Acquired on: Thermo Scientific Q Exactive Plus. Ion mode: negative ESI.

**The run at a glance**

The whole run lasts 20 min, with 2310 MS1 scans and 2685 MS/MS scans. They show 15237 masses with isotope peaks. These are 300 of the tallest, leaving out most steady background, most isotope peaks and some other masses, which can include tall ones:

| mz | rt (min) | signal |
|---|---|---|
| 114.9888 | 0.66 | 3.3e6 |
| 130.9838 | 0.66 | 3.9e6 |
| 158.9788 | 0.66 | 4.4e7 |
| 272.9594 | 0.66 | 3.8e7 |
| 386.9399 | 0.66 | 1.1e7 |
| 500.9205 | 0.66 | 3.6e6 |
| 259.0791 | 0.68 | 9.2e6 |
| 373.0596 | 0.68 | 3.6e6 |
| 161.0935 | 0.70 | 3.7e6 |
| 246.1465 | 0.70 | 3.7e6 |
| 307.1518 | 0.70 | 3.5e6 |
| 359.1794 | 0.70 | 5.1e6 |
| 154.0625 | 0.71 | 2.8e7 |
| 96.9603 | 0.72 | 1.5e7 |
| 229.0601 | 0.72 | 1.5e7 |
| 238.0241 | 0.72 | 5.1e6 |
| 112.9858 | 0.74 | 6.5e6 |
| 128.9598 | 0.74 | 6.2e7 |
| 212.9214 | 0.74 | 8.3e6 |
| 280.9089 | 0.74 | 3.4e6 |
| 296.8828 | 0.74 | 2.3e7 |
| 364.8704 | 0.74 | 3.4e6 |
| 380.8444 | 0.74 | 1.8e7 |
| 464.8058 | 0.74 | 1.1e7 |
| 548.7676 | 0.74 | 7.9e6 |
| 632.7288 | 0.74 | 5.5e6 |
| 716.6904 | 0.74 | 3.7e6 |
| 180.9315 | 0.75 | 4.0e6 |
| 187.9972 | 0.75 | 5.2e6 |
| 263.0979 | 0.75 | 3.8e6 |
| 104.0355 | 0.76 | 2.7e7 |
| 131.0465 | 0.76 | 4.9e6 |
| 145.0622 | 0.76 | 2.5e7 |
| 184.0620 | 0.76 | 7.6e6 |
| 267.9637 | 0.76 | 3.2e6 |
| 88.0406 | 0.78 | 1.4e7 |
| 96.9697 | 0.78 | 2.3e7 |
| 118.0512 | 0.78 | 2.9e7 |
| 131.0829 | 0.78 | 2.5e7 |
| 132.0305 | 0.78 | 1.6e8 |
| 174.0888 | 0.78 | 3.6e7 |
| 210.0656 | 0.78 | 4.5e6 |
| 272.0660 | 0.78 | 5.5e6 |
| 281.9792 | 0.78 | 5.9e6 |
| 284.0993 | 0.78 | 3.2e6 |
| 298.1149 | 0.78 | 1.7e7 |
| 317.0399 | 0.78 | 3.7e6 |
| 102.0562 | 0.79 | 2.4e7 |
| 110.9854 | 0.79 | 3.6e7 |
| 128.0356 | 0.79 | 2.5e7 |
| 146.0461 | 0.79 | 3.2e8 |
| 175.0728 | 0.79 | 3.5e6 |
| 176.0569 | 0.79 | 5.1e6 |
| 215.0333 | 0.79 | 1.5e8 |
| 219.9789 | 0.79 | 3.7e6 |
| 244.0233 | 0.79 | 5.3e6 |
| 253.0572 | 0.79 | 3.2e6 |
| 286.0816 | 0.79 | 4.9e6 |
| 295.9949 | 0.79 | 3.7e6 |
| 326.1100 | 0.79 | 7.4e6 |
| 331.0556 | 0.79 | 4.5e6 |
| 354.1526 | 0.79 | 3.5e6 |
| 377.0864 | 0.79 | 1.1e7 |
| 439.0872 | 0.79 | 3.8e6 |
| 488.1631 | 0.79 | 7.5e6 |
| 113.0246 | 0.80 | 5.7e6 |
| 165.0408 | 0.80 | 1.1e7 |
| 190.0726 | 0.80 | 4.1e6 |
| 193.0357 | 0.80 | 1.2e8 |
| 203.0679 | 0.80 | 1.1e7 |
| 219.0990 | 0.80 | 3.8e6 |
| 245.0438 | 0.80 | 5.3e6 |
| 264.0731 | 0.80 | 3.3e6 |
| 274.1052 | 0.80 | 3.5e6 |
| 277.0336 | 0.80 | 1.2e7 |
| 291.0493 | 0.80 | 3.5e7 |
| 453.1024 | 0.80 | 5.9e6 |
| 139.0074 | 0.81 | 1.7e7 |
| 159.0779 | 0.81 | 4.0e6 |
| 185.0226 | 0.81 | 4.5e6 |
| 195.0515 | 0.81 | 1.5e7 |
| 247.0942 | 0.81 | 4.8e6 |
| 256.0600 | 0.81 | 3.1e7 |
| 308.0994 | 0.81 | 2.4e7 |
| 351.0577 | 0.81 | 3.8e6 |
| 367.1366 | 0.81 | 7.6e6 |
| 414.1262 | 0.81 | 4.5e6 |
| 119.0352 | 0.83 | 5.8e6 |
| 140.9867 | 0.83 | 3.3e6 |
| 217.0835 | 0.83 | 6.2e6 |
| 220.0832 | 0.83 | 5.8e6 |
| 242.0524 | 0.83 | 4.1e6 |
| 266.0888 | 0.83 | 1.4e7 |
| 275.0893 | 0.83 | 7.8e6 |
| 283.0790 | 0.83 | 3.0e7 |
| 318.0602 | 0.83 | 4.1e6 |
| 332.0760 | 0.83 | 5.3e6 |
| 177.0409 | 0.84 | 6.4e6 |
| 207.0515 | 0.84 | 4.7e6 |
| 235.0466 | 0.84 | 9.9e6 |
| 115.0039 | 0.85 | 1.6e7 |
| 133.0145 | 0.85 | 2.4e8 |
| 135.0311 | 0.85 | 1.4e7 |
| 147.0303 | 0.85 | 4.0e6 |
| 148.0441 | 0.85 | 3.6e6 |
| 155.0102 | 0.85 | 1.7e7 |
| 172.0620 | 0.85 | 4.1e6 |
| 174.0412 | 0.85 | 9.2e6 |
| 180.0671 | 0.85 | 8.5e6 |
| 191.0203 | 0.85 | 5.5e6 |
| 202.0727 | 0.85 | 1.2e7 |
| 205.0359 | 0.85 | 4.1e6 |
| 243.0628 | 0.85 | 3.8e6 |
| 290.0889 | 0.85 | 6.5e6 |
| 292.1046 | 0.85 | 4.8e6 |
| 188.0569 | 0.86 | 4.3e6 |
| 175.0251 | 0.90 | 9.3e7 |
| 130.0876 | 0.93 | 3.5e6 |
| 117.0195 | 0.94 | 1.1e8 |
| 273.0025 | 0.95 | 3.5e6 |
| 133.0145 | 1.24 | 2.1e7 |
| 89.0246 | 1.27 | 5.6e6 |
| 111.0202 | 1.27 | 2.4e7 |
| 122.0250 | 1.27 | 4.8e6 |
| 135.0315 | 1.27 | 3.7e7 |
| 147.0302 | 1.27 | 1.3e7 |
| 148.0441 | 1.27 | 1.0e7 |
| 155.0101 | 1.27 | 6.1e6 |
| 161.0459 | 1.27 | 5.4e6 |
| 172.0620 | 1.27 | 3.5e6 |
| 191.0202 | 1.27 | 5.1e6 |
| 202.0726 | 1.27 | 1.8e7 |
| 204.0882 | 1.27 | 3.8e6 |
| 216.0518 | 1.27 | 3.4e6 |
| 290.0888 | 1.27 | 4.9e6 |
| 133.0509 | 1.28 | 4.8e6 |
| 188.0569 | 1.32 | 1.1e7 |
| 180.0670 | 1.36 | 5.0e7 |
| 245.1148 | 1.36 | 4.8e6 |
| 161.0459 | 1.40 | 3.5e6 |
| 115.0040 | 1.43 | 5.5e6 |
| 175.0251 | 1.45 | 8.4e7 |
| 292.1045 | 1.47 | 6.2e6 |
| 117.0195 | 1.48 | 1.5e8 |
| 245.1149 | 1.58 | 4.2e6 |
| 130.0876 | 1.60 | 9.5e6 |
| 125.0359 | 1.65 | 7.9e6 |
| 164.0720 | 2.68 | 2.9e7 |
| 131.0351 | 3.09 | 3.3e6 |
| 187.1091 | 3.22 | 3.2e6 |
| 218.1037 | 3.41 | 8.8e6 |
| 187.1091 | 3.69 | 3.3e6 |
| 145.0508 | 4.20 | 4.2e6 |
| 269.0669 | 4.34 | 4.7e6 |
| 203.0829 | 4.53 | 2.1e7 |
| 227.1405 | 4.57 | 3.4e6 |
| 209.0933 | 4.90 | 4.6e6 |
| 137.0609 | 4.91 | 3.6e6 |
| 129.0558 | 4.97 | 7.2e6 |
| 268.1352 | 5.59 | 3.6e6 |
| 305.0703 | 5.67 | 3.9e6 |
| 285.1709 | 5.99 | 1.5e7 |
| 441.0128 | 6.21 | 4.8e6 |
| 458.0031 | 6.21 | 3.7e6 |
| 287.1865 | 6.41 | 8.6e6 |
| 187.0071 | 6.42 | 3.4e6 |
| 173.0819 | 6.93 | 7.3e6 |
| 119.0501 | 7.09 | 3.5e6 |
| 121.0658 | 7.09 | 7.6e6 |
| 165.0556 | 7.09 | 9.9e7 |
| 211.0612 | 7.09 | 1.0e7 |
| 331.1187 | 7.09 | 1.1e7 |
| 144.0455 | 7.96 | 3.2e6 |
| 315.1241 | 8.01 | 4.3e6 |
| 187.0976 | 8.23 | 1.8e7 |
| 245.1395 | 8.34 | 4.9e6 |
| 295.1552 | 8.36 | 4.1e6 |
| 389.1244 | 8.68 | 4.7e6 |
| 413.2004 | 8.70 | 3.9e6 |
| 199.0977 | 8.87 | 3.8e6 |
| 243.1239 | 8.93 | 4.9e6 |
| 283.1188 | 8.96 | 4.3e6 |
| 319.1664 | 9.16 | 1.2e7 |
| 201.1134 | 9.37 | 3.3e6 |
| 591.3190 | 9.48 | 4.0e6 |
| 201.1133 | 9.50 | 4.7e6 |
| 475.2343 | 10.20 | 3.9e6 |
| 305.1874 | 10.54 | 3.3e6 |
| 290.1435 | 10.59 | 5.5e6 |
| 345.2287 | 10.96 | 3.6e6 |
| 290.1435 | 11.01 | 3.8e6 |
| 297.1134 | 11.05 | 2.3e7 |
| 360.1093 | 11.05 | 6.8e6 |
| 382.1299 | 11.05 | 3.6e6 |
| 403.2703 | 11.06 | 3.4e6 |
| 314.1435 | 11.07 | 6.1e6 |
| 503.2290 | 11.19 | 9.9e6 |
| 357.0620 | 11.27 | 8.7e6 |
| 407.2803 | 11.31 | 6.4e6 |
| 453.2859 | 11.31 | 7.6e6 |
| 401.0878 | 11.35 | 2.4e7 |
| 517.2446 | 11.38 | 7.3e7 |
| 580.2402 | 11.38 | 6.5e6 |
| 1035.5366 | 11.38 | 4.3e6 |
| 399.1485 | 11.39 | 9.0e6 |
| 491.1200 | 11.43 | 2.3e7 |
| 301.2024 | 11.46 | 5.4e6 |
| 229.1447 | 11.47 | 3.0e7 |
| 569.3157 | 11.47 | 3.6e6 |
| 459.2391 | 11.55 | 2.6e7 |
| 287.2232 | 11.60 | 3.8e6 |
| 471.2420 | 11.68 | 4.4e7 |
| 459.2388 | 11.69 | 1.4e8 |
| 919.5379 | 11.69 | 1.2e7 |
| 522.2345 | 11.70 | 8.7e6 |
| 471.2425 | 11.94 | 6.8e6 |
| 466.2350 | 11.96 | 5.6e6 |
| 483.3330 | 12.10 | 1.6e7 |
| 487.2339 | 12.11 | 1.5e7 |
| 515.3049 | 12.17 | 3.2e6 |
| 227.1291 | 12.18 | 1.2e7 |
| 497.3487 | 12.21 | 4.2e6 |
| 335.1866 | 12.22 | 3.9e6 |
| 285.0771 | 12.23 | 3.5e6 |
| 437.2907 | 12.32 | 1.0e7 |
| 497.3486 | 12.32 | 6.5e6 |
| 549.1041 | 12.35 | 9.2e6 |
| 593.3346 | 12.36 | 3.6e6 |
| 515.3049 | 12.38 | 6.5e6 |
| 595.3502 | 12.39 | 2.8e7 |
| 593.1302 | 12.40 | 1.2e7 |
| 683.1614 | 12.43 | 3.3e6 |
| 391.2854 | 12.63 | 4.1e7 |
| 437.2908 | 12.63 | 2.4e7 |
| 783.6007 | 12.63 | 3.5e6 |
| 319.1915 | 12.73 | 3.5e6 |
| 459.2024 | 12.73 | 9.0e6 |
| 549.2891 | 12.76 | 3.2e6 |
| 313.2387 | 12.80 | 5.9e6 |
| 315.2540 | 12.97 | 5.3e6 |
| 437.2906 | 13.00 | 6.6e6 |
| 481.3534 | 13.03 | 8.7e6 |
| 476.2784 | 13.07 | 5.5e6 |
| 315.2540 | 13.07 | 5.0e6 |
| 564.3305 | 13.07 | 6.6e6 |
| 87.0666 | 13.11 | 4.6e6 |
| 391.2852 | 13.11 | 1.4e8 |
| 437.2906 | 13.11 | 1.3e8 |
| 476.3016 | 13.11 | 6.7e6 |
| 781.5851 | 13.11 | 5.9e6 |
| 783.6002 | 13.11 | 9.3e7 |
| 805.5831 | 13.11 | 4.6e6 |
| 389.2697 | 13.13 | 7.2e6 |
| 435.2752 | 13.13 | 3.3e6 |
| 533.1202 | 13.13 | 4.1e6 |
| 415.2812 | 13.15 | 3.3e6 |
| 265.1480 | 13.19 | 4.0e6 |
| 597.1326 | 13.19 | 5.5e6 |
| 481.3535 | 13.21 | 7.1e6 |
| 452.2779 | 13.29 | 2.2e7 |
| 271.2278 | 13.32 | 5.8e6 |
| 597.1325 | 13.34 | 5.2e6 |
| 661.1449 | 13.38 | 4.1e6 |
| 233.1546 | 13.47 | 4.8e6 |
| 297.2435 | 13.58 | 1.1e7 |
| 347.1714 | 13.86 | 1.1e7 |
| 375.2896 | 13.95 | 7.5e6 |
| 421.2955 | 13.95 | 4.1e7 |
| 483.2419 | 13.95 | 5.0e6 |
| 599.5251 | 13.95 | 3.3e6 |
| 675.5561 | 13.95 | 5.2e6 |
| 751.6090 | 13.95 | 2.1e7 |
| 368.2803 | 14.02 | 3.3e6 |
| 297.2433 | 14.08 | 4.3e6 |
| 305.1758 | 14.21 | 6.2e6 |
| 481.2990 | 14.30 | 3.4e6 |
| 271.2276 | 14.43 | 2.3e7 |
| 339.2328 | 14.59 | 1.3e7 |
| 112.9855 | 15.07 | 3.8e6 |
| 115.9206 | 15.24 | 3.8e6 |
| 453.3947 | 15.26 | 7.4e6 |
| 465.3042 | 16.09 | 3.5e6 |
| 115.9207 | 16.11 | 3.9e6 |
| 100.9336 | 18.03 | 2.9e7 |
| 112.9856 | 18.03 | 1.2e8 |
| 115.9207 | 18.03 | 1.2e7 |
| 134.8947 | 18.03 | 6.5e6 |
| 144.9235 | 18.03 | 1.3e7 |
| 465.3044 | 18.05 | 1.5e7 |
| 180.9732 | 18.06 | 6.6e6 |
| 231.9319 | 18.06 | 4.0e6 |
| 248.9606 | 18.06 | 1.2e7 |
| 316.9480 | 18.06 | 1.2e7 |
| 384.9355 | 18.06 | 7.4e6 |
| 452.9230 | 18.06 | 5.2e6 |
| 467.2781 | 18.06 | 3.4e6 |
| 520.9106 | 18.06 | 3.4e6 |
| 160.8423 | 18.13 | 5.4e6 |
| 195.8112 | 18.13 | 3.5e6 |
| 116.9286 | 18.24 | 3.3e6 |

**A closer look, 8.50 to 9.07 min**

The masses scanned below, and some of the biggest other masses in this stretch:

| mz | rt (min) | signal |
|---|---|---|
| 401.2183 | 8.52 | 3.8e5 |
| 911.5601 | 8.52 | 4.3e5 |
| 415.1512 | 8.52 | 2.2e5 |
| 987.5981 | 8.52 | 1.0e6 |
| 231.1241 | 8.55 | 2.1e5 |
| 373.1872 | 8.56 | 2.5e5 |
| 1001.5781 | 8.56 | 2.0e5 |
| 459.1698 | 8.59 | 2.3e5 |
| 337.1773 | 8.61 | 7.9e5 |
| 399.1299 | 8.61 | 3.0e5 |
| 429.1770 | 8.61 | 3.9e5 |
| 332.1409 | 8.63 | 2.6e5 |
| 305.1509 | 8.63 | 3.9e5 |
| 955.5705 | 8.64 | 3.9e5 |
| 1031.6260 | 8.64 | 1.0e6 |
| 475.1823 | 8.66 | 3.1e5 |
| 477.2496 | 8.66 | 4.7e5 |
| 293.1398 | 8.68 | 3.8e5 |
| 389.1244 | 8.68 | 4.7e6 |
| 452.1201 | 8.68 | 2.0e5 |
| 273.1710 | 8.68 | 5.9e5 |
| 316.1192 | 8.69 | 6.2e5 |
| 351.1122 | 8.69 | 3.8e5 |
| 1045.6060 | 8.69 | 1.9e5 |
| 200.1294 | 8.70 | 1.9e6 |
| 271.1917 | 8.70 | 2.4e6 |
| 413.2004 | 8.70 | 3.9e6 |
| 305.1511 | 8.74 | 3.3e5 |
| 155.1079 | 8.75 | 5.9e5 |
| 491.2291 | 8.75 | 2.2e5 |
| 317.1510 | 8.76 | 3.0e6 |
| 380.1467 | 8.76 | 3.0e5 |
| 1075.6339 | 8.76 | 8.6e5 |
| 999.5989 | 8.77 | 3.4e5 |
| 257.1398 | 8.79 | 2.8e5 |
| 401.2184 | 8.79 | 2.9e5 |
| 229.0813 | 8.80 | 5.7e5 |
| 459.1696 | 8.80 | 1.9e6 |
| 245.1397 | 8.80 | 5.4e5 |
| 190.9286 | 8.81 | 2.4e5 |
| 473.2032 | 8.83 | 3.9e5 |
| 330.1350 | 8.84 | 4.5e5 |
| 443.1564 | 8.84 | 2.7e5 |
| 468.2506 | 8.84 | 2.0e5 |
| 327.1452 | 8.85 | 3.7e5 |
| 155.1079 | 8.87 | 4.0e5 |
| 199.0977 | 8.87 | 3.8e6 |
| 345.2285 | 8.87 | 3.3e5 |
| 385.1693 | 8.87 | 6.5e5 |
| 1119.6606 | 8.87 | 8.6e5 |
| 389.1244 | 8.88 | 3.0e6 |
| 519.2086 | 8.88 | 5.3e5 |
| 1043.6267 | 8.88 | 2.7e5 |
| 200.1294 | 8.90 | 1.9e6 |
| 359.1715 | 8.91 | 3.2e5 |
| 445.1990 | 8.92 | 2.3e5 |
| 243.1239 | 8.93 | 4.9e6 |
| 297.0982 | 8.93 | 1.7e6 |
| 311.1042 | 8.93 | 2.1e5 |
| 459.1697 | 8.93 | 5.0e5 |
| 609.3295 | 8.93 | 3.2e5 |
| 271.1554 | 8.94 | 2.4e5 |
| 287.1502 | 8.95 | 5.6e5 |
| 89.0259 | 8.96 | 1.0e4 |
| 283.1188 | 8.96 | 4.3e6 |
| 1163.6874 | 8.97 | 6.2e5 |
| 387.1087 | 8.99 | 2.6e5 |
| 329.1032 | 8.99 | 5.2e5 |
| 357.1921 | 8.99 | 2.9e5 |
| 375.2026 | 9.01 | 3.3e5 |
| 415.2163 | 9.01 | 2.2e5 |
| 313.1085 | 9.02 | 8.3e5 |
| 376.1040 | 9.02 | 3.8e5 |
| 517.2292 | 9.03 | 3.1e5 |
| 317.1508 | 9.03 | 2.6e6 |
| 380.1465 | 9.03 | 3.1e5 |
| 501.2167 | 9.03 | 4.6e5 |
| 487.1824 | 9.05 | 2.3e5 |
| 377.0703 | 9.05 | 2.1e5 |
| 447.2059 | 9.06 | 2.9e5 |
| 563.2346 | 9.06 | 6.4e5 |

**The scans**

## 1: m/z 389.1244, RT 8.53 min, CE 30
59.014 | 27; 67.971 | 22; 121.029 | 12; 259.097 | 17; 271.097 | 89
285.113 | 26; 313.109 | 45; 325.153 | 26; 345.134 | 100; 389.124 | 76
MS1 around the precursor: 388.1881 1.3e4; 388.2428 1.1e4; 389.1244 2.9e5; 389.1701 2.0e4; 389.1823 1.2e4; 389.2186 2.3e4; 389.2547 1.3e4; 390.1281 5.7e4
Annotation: Likely formula C20H22O8 ([M-H]-, ion C20H21O8-).
Annotated peaks: m/z 59.014 C2H3O2- | m/z 121.029 C7H5O2- | m/z 259.097 C15H15O4- | m/z 271.097 C16H15O4- | m/z 285.113 C17H17O4- | m/z 313.109 C18H17O5- (loss of C2H4O3) | m/z 345.134 C19H21O6- (loss of CO2) | m/z 389.124 C20H21O8- (precursor)

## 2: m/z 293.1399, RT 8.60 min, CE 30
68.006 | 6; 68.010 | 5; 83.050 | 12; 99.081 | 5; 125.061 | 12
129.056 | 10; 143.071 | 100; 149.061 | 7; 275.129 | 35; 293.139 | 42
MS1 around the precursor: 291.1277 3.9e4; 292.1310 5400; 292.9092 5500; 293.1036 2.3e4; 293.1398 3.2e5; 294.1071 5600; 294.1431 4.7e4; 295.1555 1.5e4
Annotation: Likely formula C16H22O5 ([M-H]-, ion C16H21O5-).
Annotated peaks: m/z 83.050 C5H7O- | m/z 99.081 C6H11O- | m/z 125.061 C7H9O2- | m/z 129.056 C6H9O3- | m/z 143.071 C7H11O3- | m/z 149.061 C9H9O2- | m/z 275.129 C16H19O4- (loss of H2O) | m/z 293.139 C16H21O5- (precursor)
Chance of each structure for C16H22O5 [M-H]-: CCC=C1C(=O)CC(O)C1C=CC(=O)CCCCC(=O)O: 23% | O=C(O)CCCCC(=O)C=CC1C(O)CC2CC(=O)CC21 (in silico): 3% | none of these: 74%

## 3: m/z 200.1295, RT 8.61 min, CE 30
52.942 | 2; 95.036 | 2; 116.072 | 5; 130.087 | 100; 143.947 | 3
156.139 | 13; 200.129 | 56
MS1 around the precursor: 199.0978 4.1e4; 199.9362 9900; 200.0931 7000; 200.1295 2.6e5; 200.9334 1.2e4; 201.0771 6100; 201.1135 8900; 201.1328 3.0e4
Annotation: Likely formula C10H19NO3 ([M-H]-, ion C10H18NO3-). Class: Carboxylic acids and derivatives.
Annotated peaks: m/z 116.072 C5H10NO2- (loss of C5H8O) | m/z 130.087 C6H12NO2- (loss of C4H6O) | m/z 156.139 C9H18NO- (loss of CO2) | m/z 200.129 C10H18NO3- (precursor)
Chance of each structure for C10H19NO3 [M-H]-: C4:0 N-Acyl Leucine, CCCC(=O)NC(CC(C)C)C(=O)O: 19% | N-butyryl-isoleucine, CCCC(=O)NC(C(=O)O)C(C)CC: 3% | none of these: 78%

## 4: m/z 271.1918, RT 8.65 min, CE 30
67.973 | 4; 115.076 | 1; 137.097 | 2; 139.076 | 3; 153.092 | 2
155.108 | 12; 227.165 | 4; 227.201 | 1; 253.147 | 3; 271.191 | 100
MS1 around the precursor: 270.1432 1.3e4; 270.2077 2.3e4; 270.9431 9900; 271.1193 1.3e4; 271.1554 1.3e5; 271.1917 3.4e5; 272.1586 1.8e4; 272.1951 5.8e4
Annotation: Likely formula C15H28O4 ([M-H]-, ion C15H27O4-).
Annotated peaks: m/z 115.076 C6H11O2- | m/z 137.097 C9H13O- | m/z 139.076 C8H11O2- | m/z 153.092 C9H13O2- | m/z 155.108 C9H15O2- | m/z 227.165 C13H23O3- (loss of C2H4O) | m/z 227.201 C14H27O2- (loss of CO2) | m/z 271.191 C15H27O4- (precursor)

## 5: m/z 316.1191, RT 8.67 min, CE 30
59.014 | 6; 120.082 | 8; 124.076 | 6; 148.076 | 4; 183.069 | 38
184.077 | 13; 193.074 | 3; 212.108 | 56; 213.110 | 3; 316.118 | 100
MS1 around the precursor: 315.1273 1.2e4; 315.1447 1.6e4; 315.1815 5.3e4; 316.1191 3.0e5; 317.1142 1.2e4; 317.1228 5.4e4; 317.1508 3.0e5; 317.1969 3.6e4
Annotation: Ion formula probably C17H18NO5-.
Annotated peaks: m/z 59.014 C2H3O2- | m/z 120.082 C8H10N- | m/z 124.076 C7H10NO- | m/z 148.076 C9H10NO- | m/z 183.069 C12H9NO-• | m/z 184.077 C12H10NO- | m/z 212.108 C14H14NO- | m/z 316.118 C17H18NO5- (precursor)
Chance of each structure: CCn1c2c(c3cc(C(=O)O)ccc31)CCCC2=O as [M+CH3COO]-: 5% | tolmetin, Cc1ccc(C(=O)c2ccc(CC(=O)O)n2C)cc1 as [M+CH3COO]-: 4% | Cc1c(CC(=O)O)c(=O)c2cc(CC(=O)O)ccc2n1C(C)C as [M-H]-: 4% | none of these: 87%

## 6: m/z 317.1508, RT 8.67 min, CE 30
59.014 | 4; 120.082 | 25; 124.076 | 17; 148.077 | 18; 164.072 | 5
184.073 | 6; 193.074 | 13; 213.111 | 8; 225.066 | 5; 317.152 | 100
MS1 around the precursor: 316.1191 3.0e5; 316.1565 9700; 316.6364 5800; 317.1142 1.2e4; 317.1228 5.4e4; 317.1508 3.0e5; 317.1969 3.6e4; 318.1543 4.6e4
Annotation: Ion formula probably C17H21N2O4-.
Annotated peaks: m/z 59.014 C2H3O2- | m/z 120.082 C8H10N- | m/z 124.076 C7H10NO- | m/z 148.077 C9H10NO- | m/z 164.072 C9H10NO2- | m/z 184.073 C9H12O4-• | m/z 193.074 C10H11NO3-• | m/z 317.152 C17H21N2O4- (precursor)

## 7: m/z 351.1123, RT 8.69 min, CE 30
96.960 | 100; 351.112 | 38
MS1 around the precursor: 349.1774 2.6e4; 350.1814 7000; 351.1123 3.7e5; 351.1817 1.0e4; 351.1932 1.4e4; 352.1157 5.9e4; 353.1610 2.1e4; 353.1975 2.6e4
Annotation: Likely formula C14H24O8S ([M-H]-, ion C14H23O8S-).
Annotated peaks: m/z 96.960 HO4S- | m/z 351.112 C14H23O8S- (precursor)
Chance of each structure for C14H24O8S [M-H]-: CCCCCCCCCCC=COOOC(O)=C1OS(=O)(=O)O1: 11% | none of these: 89%

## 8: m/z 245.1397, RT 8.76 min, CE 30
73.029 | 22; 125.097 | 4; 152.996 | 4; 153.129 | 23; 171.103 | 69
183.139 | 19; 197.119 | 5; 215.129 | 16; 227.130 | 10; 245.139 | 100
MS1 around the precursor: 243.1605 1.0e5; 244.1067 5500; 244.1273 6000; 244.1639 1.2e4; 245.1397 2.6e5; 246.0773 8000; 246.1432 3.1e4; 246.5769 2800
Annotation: The ion is C12H21O5-.
Annotated peaks: m/z 73.029 C3H5O2- | m/z 125.097 C8H13O- | m/z 153.129 C10H17O- (loss of C2H4O4) | m/z 171.103 C9H15O3- (loss of C3H6O2) | m/z 183.139 C11H19O2- (loss of CH2O3) | m/z 197.119 C11H17O3- (loss of CH4O2) | m/z 215.129 C11H19O4- (loss of CH2O) | m/z 227.130 C12H19O4- (loss of H2O) | m/z 245.139 C12H21O5- (precursor)

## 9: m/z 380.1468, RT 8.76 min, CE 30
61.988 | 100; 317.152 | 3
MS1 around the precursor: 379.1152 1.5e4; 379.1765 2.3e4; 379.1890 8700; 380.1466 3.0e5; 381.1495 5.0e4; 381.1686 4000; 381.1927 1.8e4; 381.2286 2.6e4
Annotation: Ion formula probably C17H22N3O7-.

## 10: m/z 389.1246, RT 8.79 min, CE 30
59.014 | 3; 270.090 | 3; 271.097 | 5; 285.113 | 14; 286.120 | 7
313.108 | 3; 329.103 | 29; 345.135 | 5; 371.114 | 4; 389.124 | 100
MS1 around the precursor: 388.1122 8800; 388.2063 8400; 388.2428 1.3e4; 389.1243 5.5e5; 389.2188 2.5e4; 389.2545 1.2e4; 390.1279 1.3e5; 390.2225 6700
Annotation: The ion is C20H21O8-.
Annotated peaks: m/z 59.014 C2H3O2- | m/z 270.090 C16H14O4-• | m/z 271.097 C16H15O4- | m/z 285.113 C17H17O4- | m/z 286.120 C17H18O4-• | m/z 313.108 C18H17O5- (loss of C2H4O3) | m/z 329.103 C18H17O6- (loss of C2H4O2) | m/z 345.135 C19H21O6- (loss of CO2) | m/z 371.114 C20H19O7- (loss of H2O) | m/z 389.124 C20H21O8- (precursor)

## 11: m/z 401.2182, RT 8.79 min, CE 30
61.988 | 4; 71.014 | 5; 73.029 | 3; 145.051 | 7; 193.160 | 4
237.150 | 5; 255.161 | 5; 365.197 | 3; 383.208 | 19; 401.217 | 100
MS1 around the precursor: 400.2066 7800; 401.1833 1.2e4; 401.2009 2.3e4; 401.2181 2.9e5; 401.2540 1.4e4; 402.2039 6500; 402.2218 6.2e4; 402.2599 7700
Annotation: The ion is C20H33O8-. Class: Fatty Acyls.
Annotated peaks: m/z 71.014 C3H3O2- | m/z 73.029 C3H5O2- | m/z 145.051 C6H9O4- | m/z 193.160 C13H21O- | m/z 237.150 C14H21O3- | m/z 255.161 C14H23O4- | m/z 365.197 C20H29O6- (loss of 2 H2O) | m/z 383.208 C20H31O7- (loss of H2O) | m/z 401.217 C20H33O8- (precursor)

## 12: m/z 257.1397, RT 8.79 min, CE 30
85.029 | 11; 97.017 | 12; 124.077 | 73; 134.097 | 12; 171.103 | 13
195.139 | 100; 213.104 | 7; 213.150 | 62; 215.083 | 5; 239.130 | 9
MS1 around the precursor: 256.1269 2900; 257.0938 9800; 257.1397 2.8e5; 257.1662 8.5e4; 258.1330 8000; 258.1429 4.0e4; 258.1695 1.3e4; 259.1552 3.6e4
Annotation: Mass differences fit CO2 to 213.150.

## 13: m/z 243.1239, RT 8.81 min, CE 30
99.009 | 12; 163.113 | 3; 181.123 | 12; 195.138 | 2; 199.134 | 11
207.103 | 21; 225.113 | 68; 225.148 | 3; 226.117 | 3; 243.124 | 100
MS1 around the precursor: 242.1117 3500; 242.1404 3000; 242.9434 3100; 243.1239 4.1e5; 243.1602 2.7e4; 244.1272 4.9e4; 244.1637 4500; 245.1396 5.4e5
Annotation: Level 2: 4-Oxododecanedioic acid | C12H20O5 | [M-H]- | O=C(O)CCCCCCCC(=O)CCC(=O)O. Compound class: Organic acids and derivatives > Keto acids and derivatives.
Annotated peaks: m/z 99.009 C4H3O3- | m/z 163.113 C11H15O- (loss of CH4O4) | m/z 181.123 C11H17O2- (loss of CH2O3) | m/z 199.134 C11H19O3- (loss of CO2) | m/z 207.103 C12H15O3- (loss of 2 H2O) | m/z 225.113 C12H17O4- (loss of H2O) | m/z 243.124 C12H19O5- (precursor)

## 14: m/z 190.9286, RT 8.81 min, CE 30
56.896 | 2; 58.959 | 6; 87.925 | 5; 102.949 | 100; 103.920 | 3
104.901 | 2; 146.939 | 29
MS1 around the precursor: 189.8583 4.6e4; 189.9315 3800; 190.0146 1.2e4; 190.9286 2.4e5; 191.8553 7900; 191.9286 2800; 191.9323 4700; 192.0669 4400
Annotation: Reads as inorganic or metal-containing ion.

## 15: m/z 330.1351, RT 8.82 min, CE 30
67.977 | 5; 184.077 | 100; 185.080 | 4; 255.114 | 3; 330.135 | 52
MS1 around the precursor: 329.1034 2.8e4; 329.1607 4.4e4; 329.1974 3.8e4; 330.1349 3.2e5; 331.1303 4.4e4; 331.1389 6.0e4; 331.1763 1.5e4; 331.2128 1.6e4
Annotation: Ion formula probably C18H20NO5-.
Annotated peaks: m/z 184.077 C12H10NO- | m/z 330.135 C18H20NO5- (precursor)

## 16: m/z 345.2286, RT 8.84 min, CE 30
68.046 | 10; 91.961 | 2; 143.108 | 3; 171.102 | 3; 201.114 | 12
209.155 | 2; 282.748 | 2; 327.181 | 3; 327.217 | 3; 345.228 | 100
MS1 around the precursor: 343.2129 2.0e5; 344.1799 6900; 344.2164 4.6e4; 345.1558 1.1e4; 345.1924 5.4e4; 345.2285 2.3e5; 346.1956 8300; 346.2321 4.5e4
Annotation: The ion is C18H33O6-. Class: Fatty Acyls.
Annotated peaks: m/z 143.108 C8H15O2- | m/z 171.102 C9H15O3- | m/z 201.114 C10H17O4- | m/z 209.155 C13H21O2- | m/z 327.217 C18H31O5- (loss of H2O) | m/z 345.228 C18H33O6- (precursor)

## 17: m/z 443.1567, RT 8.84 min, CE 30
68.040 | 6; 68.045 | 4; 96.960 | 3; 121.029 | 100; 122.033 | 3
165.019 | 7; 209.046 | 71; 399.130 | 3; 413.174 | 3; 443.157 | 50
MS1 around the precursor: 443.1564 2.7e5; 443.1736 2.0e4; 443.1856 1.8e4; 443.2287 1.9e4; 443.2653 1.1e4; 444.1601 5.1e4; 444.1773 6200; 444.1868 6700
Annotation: Likely formula C20H28O11 ([M-H]-, ion C20H27O11-). Class: Benzene and substituted derivatives.
Annotated peaks: m/z 121.029 C7H5O2- | m/z 165.019 C8H5O4- | m/z 209.046 C10H9O5- | m/z 443.157 C20H27O11- (precursor)
Chance of each structure for C20H28O11 [M-H]-: O=C(O)COCCOCCOCCOCCOC(=O)c1ccc(C(=O)OCCO)cc1 (in silico): 15% | none of these: 85%

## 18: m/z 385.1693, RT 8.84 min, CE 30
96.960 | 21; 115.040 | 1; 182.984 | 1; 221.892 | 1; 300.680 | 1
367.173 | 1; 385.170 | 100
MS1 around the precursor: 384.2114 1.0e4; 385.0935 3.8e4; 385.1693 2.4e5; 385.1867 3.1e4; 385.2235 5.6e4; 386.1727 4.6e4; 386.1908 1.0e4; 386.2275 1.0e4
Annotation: Ion formula probably C19H29O6S-. This ion alone may not settle the call.
Annotated peaks: m/z 96.960 HO4S- | m/z 385.170 C19H29O6S- (precursor)

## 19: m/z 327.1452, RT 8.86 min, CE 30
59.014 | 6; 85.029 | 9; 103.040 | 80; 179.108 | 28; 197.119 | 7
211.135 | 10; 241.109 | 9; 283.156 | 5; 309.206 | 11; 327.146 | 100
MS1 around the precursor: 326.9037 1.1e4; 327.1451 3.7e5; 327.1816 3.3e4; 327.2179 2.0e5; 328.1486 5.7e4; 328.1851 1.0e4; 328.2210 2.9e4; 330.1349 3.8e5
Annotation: Ion formula probably C16H23O7-.
Annotated peaks: m/z 59.014 C2H3O2- | m/z 85.029 C4H5O2- | m/z 103.040 C4H7O3- | m/z 179.108 C11H15O2- | m/z 197.119 C11H17O3- | m/z 211.135 C12H19O3- | m/z 241.109 C12H17O5- (loss of C4H6O2) | m/z 283.156 C15H23O5- (loss of CO2) | m/z 327.146 C16H23O7- (precursor)

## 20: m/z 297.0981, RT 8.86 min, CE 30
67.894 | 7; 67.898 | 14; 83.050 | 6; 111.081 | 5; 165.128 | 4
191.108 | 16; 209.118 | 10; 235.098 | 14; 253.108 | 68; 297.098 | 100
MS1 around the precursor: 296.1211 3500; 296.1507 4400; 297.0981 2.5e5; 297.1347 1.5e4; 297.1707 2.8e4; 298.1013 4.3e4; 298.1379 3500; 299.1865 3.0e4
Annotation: Likely formula C14H18O7 ([M-H]-, ion C14H17O7-).
Annotated peaks: m/z 83.050 C5H7O- | m/z 111.081 C7H11O- | m/z 165.128 C11H17O- | m/z 191.108 C12H15O2- | m/z 209.118 C12H17O3- (loss of C2O4) | m/z 235.098 C13H15O4- (loss of CH2O3) | m/z 253.108 C13H17O5- (loss of CO2) | m/z 297.098 C14H17O7- (precursor)

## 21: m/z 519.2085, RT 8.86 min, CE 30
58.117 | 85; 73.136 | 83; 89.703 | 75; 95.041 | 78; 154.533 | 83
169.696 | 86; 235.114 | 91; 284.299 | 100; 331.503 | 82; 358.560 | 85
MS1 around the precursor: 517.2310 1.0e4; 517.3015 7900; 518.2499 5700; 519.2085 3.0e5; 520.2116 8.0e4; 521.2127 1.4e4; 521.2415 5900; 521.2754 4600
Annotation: Ion formula probably C23H35O13-. Much of the strong signal is not assigned to this ion.

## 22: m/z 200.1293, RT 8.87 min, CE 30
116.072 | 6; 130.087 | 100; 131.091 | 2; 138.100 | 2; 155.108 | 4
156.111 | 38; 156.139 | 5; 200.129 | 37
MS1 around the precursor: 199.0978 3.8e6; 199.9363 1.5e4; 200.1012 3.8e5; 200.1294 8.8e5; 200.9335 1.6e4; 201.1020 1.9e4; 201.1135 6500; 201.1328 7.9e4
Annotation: Likely formula C10H19NO3 ([M-H]-, ion C10H18NO3-). Class: Carboxylic acids and derivatives.
Annotated peaks: m/z 116.072 C5H10NO2- (loss of C5H8O) | m/z 130.087 C6H12NO2- (loss of C4H6O) | m/z 155.108 C9H15O2- (loss of CH3NO) | m/z 156.139 C9H18NO- (loss of CO2) | m/z 200.129 C10H18NO3- (precursor)
Chance of each structure for C10H19NO3 [M-H]-: C4:0 N-Acyl Leucine, CCCC(=O)NC(CC(C)C)C(=O)O: 26% | N-butyryl-isoleucine, CCCC(=O)NC(C(=O)O)C(C)CC: 5% | none of these: 69%

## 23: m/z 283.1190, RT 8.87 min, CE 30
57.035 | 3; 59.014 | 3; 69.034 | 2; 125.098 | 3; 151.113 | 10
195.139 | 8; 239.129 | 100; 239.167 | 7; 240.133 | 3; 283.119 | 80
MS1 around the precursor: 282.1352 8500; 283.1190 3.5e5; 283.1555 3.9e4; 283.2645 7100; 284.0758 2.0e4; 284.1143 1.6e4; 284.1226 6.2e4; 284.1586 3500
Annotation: Likely formula C14H20O6 ([M-H]-, ion C14H19O6-).
Annotated peaks: m/z 151.113 C10H15O- | m/z 195.139 C12H19O2- (loss of C2O4) | m/z 239.129 C13H19O4- (loss of CO2) | m/z 283.119 C14H19O6- (precursor)
Chance of each structure for C14H20O6 [M-H]-: Cc1c(CCCC(C)O)oc(CCC(=O)O)c1C(=O)O: 19% | CC1OC1C1(C(=O)O)CCCCC1(C(=O)O)C1OC1C: 5% | none of these: 76%

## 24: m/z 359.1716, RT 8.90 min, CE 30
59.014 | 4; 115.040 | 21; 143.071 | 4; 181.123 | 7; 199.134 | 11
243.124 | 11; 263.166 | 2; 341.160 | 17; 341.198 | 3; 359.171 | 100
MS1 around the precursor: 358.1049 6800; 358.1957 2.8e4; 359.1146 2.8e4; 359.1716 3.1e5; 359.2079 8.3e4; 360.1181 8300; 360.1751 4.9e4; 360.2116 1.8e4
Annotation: The ion is C17H27O8-.
Annotated peaks: m/z 59.014 C2H3O2- | m/z 115.040 C5H7O3- | m/z 143.071 C7H11O3- | m/z 181.123 C11H17O2- | m/z 199.134 C11H19O3- | m/z 243.124 C12H19O5- | m/z 263.166 C16H23O3- (loss of CH4O5) | m/z 341.160 C17H25O7- (loss of H2O) | m/z 359.171 C17H27O8- (precursor)

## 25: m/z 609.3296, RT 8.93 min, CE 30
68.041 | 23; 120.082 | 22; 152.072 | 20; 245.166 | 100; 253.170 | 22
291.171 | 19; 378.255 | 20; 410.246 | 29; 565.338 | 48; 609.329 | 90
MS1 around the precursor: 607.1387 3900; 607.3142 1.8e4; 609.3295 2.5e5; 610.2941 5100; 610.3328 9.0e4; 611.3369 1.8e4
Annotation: Mass differences fit CO2 to 565.338. Candidate ion formulas, none certain: C33H45N4O7- 0.10.

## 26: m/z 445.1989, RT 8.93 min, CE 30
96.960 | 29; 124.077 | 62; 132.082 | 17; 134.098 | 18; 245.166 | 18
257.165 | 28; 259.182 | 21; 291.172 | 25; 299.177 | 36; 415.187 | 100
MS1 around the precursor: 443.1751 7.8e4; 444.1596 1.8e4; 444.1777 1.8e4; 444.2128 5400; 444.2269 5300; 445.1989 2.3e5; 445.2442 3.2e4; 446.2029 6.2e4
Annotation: Mass differences fit CH2O to 415.187. Candidate ion formulas, none certain: C23H29N2O7- 0.77. If right, neutral C23H30N2O7, [M-H]-. Assuming C23H29N2O7-: assigned ions: 415.187 C22H27N2O6-, 299.177 C18H23N2O2-, 291.172 C16H23N2O3-, 259.182 C16H23N2O-, 257.165 C16H21N2O-, 245.166 C15H21N2O-, 134.098 C9H12N-, 132.082 C9H10N-, 124.077 C7H10NO-.

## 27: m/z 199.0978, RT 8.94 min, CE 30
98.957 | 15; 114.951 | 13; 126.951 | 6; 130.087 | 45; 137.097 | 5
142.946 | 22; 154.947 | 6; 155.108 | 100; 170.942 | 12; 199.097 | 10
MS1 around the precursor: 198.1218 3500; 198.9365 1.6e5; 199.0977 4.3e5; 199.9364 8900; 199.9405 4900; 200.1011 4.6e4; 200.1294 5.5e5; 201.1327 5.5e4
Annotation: Likely formula C10H16O4 ([M-H]-, ion C10H15O4-). Much of the strong signal is not assigned to this ion.

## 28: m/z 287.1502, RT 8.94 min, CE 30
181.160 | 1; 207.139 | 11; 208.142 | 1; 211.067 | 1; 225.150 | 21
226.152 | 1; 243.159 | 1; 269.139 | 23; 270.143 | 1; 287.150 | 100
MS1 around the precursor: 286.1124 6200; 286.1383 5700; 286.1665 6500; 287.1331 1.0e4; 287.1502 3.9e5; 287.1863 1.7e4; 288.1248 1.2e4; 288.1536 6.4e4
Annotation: Likely formula C14H24O6 ([M-H]-, ion C14H23O6-).
Annotated peaks: m/z 181.160 C12H21O- | m/z 207.139 C13H19O2- (loss of CH4O4) | m/z 225.150 C13H21O3- (loss of CH2O3) | m/z 243.159 C13H23O4- (loss of CO2) | m/z 269.139 C14H21O5- (loss of H2O) | m/z 287.150 C14H23O6- (precursor)

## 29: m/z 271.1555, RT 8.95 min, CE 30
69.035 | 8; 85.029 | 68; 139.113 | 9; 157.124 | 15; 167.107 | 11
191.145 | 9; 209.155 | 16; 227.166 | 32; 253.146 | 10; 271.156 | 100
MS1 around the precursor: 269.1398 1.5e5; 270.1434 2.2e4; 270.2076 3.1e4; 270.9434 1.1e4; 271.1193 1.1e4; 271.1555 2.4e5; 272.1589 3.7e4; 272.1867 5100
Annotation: The ion is C14H23O5-.
Annotated peaks: m/z 69.035 C4H5O- | m/z 85.029 C4H5O2- | m/z 139.113 C9H15O- | m/z 157.124 C9H17O2- | m/z 167.107 C10H15O2- | m/z 191.145 C13H19O- (loss of CH4O4) | m/z 209.155 C13H21O2- (loss of CH2O3) | m/z 227.166 C13H23O3- (loss of CO2) | m/z 271.156 C14H23O5- (precursor)

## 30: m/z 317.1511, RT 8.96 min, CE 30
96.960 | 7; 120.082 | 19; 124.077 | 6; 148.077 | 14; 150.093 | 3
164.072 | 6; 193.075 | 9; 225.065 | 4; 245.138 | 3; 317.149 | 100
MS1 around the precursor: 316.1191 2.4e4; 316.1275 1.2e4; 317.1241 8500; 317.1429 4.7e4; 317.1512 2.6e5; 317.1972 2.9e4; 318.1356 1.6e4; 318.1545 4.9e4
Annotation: Ion formula probably C17H21N2O4-.
Annotated peaks: m/z 120.082 C8H10N- | m/z 124.077 C7H10NO- | m/z 148.077 C9H10NO- | m/z 150.093 C9H12NO- | m/z 164.072 C9H10NO2- | m/z 193.075 C10H11NO3-• | m/z 317.149 C17H21N2O4- (precursor)

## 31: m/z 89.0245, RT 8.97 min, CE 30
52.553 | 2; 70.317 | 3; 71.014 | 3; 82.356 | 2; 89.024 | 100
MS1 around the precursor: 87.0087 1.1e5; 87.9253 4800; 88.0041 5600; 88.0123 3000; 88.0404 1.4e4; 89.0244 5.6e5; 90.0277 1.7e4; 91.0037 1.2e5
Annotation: The ion is C3H5O3-. A better scan would help confirm this.

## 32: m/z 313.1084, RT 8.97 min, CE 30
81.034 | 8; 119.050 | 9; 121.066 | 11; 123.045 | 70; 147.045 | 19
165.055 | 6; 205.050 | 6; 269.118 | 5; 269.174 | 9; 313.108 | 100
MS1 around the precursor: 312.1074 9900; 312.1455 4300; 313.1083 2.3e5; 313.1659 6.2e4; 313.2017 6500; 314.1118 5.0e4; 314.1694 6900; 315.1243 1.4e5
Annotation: Likely formula C18H18O5 ([M-H]-, ion C18H17O5-).
Annotated peaks: m/z 81.034 C5H5O- | m/z 119.050 C8H7O- | m/z 121.066 C8H9O- | m/z 123.045 C7H7O2- | m/z 147.045 C9H7O2- | m/z 165.055 C9H9O3- | m/z 205.050 C11H9O4- | m/z 269.118 C17H17O3- (loss of CO2) | m/z 313.108 C18H17O5- (precursor)
Chance of each structure for C18H18O5 [M-H]-: O=C1OCC(Cc2cc(O)cc(O)c2)C1Cc1cccc(O)c1 (in silico): 9% | 5-Hydroxyenterolactone, O=C1OCC(Cc2cccc(O)c2)C1Cc1cc(O)cc(O)c1: 4% | none of these: 87%

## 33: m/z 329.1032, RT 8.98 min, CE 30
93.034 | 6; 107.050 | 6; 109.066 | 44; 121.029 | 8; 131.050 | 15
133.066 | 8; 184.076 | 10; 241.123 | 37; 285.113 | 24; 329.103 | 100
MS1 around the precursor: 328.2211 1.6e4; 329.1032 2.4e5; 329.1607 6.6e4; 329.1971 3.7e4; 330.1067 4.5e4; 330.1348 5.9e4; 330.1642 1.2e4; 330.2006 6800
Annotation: Likely formula C18H18O6 ([M-H]-, ion C18H17O6-).
Annotated peaks: m/z 93.034 C6H5O- | m/z 107.050 C7H7O- | m/z 109.066 C7H9O- | m/z 121.029 C7H5O2- | m/z 131.050 C9H7O- | m/z 133.066 C9H9O- | m/z 241.123 C16H17O2- (loss of C2O4) | m/z 285.113 C17H17O4- (loss of CO2) | m/z 329.103 C18H17O6- (precursor)
Chance of each structure for C18H18O6 [M-H]-: O=C(O)C(Cc1cccc(O)c1)C(Cc1cccc(O)c1)C(=O)O (in silico): 12% | none of these: 88%

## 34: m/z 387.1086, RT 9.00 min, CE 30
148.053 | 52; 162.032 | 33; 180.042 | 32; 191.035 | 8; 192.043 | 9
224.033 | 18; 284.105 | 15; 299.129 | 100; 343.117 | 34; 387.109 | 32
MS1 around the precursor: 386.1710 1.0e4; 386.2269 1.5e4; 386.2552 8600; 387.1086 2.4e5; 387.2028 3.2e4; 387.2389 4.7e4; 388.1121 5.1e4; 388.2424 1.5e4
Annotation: Likely formula C20H20O8 ([M-H]-, ion C20H19O8-).
Annotated peaks: m/z 148.053 C9H8O2-• | m/z 162.032 C9H6O3-• | m/z 180.042 C9H8O4-• | m/z 191.035 C10H7O4- | m/z 224.033 C10H8O6-• | m/z 284.105 C17H16O4-• | m/z 299.129 C18H19O4- (loss of C2O4) | m/z 343.117 C19H19O6- (loss of CO2) | m/z 387.109 C20H19O8- (precursor)

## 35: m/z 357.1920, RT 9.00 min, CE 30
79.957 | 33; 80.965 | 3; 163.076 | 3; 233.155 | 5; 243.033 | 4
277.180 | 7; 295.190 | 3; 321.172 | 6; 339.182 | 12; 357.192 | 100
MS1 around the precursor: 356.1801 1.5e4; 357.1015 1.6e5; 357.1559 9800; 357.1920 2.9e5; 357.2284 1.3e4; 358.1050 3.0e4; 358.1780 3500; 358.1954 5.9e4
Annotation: Ion formula probably C18H29O7-.

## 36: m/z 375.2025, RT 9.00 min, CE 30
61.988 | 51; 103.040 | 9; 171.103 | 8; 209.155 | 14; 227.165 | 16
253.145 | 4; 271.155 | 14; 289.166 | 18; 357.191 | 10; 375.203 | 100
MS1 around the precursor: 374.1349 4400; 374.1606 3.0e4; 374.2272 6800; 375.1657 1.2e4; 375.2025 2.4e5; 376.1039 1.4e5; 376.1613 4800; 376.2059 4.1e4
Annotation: The ion is C18H31O8-.
Annotated peaks: m/z 103.040 C4H7O3- | m/z 171.103 C9H15O3- | m/z 209.155 C13H21O2- | m/z 227.165 C13H23O3- | m/z 253.145 C14H21O4- | m/z 271.155 C14H23O5- | m/z 289.166 C14H25O6- (loss of C4H6O2) | m/z 357.191 C18H29O7- (loss of H2O) | m/z 375.203 C18H31O8- (precursor)

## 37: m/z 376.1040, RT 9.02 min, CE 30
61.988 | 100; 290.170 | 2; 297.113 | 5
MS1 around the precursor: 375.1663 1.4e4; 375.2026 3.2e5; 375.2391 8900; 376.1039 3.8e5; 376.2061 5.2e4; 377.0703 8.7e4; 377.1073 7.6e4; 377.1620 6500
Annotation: Appears at about the same time as scan 32, and the two masses fit one molecule, C18H18O5, as [M-H]- there and [M+NO3]- here. So this ion is probably C18H18NO8-.

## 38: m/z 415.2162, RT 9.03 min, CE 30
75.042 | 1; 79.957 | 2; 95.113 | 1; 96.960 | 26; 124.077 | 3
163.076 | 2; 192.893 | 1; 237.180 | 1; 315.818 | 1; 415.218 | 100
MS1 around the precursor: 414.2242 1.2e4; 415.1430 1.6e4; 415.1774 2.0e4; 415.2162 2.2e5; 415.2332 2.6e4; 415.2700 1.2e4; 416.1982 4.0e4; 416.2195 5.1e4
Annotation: Candidate ion formulas, none certain: C21H35O6S- 0.23.

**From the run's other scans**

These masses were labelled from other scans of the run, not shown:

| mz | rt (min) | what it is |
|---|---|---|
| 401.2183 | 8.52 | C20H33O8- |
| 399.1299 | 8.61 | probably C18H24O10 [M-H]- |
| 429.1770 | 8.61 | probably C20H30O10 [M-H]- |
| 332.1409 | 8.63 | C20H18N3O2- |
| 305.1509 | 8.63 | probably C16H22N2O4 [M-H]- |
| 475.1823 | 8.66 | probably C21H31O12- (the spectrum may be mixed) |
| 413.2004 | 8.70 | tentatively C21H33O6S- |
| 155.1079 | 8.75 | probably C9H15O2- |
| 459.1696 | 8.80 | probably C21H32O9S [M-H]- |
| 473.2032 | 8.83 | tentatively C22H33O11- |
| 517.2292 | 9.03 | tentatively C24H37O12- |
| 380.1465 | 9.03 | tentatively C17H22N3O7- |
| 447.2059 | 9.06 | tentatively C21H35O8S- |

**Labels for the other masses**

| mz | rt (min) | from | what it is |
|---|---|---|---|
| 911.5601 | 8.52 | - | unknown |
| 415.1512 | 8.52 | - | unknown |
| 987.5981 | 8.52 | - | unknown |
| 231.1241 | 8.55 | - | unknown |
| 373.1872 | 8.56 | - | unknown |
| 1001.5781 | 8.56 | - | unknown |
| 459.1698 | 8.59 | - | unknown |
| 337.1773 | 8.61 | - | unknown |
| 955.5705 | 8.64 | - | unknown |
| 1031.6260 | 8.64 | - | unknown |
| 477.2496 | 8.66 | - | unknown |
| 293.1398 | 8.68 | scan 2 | probably C16H22O5 [M-H]- |
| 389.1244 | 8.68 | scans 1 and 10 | probably C20H22O8 [M-H]- |
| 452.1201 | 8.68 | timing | probably [M+NO3]- of the molecule that gives 389.1244 (C20H22O8) |
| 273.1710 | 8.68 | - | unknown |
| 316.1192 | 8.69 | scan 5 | tentatively C17H18NO5- |
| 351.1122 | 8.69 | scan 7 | probably C14H24O8S [M-H]- |
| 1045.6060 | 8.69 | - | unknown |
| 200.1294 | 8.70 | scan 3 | probably C10H19NO3 [M-H]- |
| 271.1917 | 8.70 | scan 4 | probably C15H28O4 [M-H]- |
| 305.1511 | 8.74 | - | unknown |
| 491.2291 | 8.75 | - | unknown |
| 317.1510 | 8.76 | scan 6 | tentatively C17H21N2O4- |
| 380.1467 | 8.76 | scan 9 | tentatively C17H22N3O7- |
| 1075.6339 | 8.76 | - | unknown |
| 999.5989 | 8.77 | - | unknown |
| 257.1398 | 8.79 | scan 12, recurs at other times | unknown (perhaps background, or a peak's tail) |
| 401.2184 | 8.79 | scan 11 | C20H33O8- |
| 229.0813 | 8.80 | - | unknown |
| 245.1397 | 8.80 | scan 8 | C12H21O5- |
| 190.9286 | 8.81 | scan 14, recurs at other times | probably an inorganic or metal-containing ion (perhaps background, or a peak's tail) |
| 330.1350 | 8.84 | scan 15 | tentatively C18H20NO5- |
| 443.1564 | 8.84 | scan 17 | probably C20H28O11 [M-H]- |
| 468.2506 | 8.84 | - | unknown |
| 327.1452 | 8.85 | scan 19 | tentatively C16H23O7- |
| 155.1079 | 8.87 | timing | probably an in-source fragment of the molecule that gives 199.0977 (C10H16O4) |
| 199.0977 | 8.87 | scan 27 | probably C10H16O4 [M-H]- (the spectrum may be mixed) |
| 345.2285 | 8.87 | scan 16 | C18H33O6- |
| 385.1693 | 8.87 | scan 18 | tentatively C19H29O6S- |
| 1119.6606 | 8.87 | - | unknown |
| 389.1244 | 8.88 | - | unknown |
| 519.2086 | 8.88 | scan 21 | tentatively C23H35O13- (the spectrum may be mixed) |
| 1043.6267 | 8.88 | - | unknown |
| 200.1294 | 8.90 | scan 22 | probably C10H19NO3 [M-H]- |
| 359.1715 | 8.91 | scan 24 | C17H27O8- |
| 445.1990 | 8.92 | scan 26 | unknown |
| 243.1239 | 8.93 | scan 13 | putatively 4-Oxododecanedioic acid, C12H20O5 [M-H]- |
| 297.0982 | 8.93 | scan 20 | probably C14H18O7 [M-H]- |
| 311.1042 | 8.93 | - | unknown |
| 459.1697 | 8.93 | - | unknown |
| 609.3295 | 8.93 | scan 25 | unknown |
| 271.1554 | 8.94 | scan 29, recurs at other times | C14H23O5- (perhaps background, or a peak's tail) |
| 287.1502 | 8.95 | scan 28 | probably C14H24O6 [M-H]- |
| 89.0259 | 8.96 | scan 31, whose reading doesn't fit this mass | unknown |
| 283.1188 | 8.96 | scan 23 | probably C14H20O6 [M-H]- |
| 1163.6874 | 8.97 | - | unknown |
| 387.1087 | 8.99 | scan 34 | probably C20H20O8 [M-H]- |
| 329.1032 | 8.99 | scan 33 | probably C18H18O6 [M-H]- |
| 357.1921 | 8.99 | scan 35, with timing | C18H29O7-, probably an in-source fragment of the molecule that gives 375.2026 (C18H31O8-) |
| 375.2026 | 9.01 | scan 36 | C18H31O8- |
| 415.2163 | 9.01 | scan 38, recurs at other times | unknown (perhaps background, or a peak's tail) |
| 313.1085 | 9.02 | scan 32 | probably C18H18O5 [M-H]- |
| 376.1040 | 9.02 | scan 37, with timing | probably [M+NO3]- of the molecule that gives 313.1085 (C18H18O5) |
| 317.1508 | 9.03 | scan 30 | tentatively C17H21N2O4- |
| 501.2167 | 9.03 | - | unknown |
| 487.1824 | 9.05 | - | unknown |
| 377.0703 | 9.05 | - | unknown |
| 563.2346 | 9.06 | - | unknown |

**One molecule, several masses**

- At 8.68 min, 2 masses probably come from one molecule, C20H22O8: 389.1244 [M-H]- and 452.1201 [M+NO3]-.
- At 8.87 min, 2 masses probably come from one molecule, C10H16O4: 199.0977 [M-H]- and 155.1079 fragment.
- At 9.02 min, 2 masses probably come from one molecule, C18H18O5: 313.1085 [M-H]- and 376.1040 [M+NO3]-.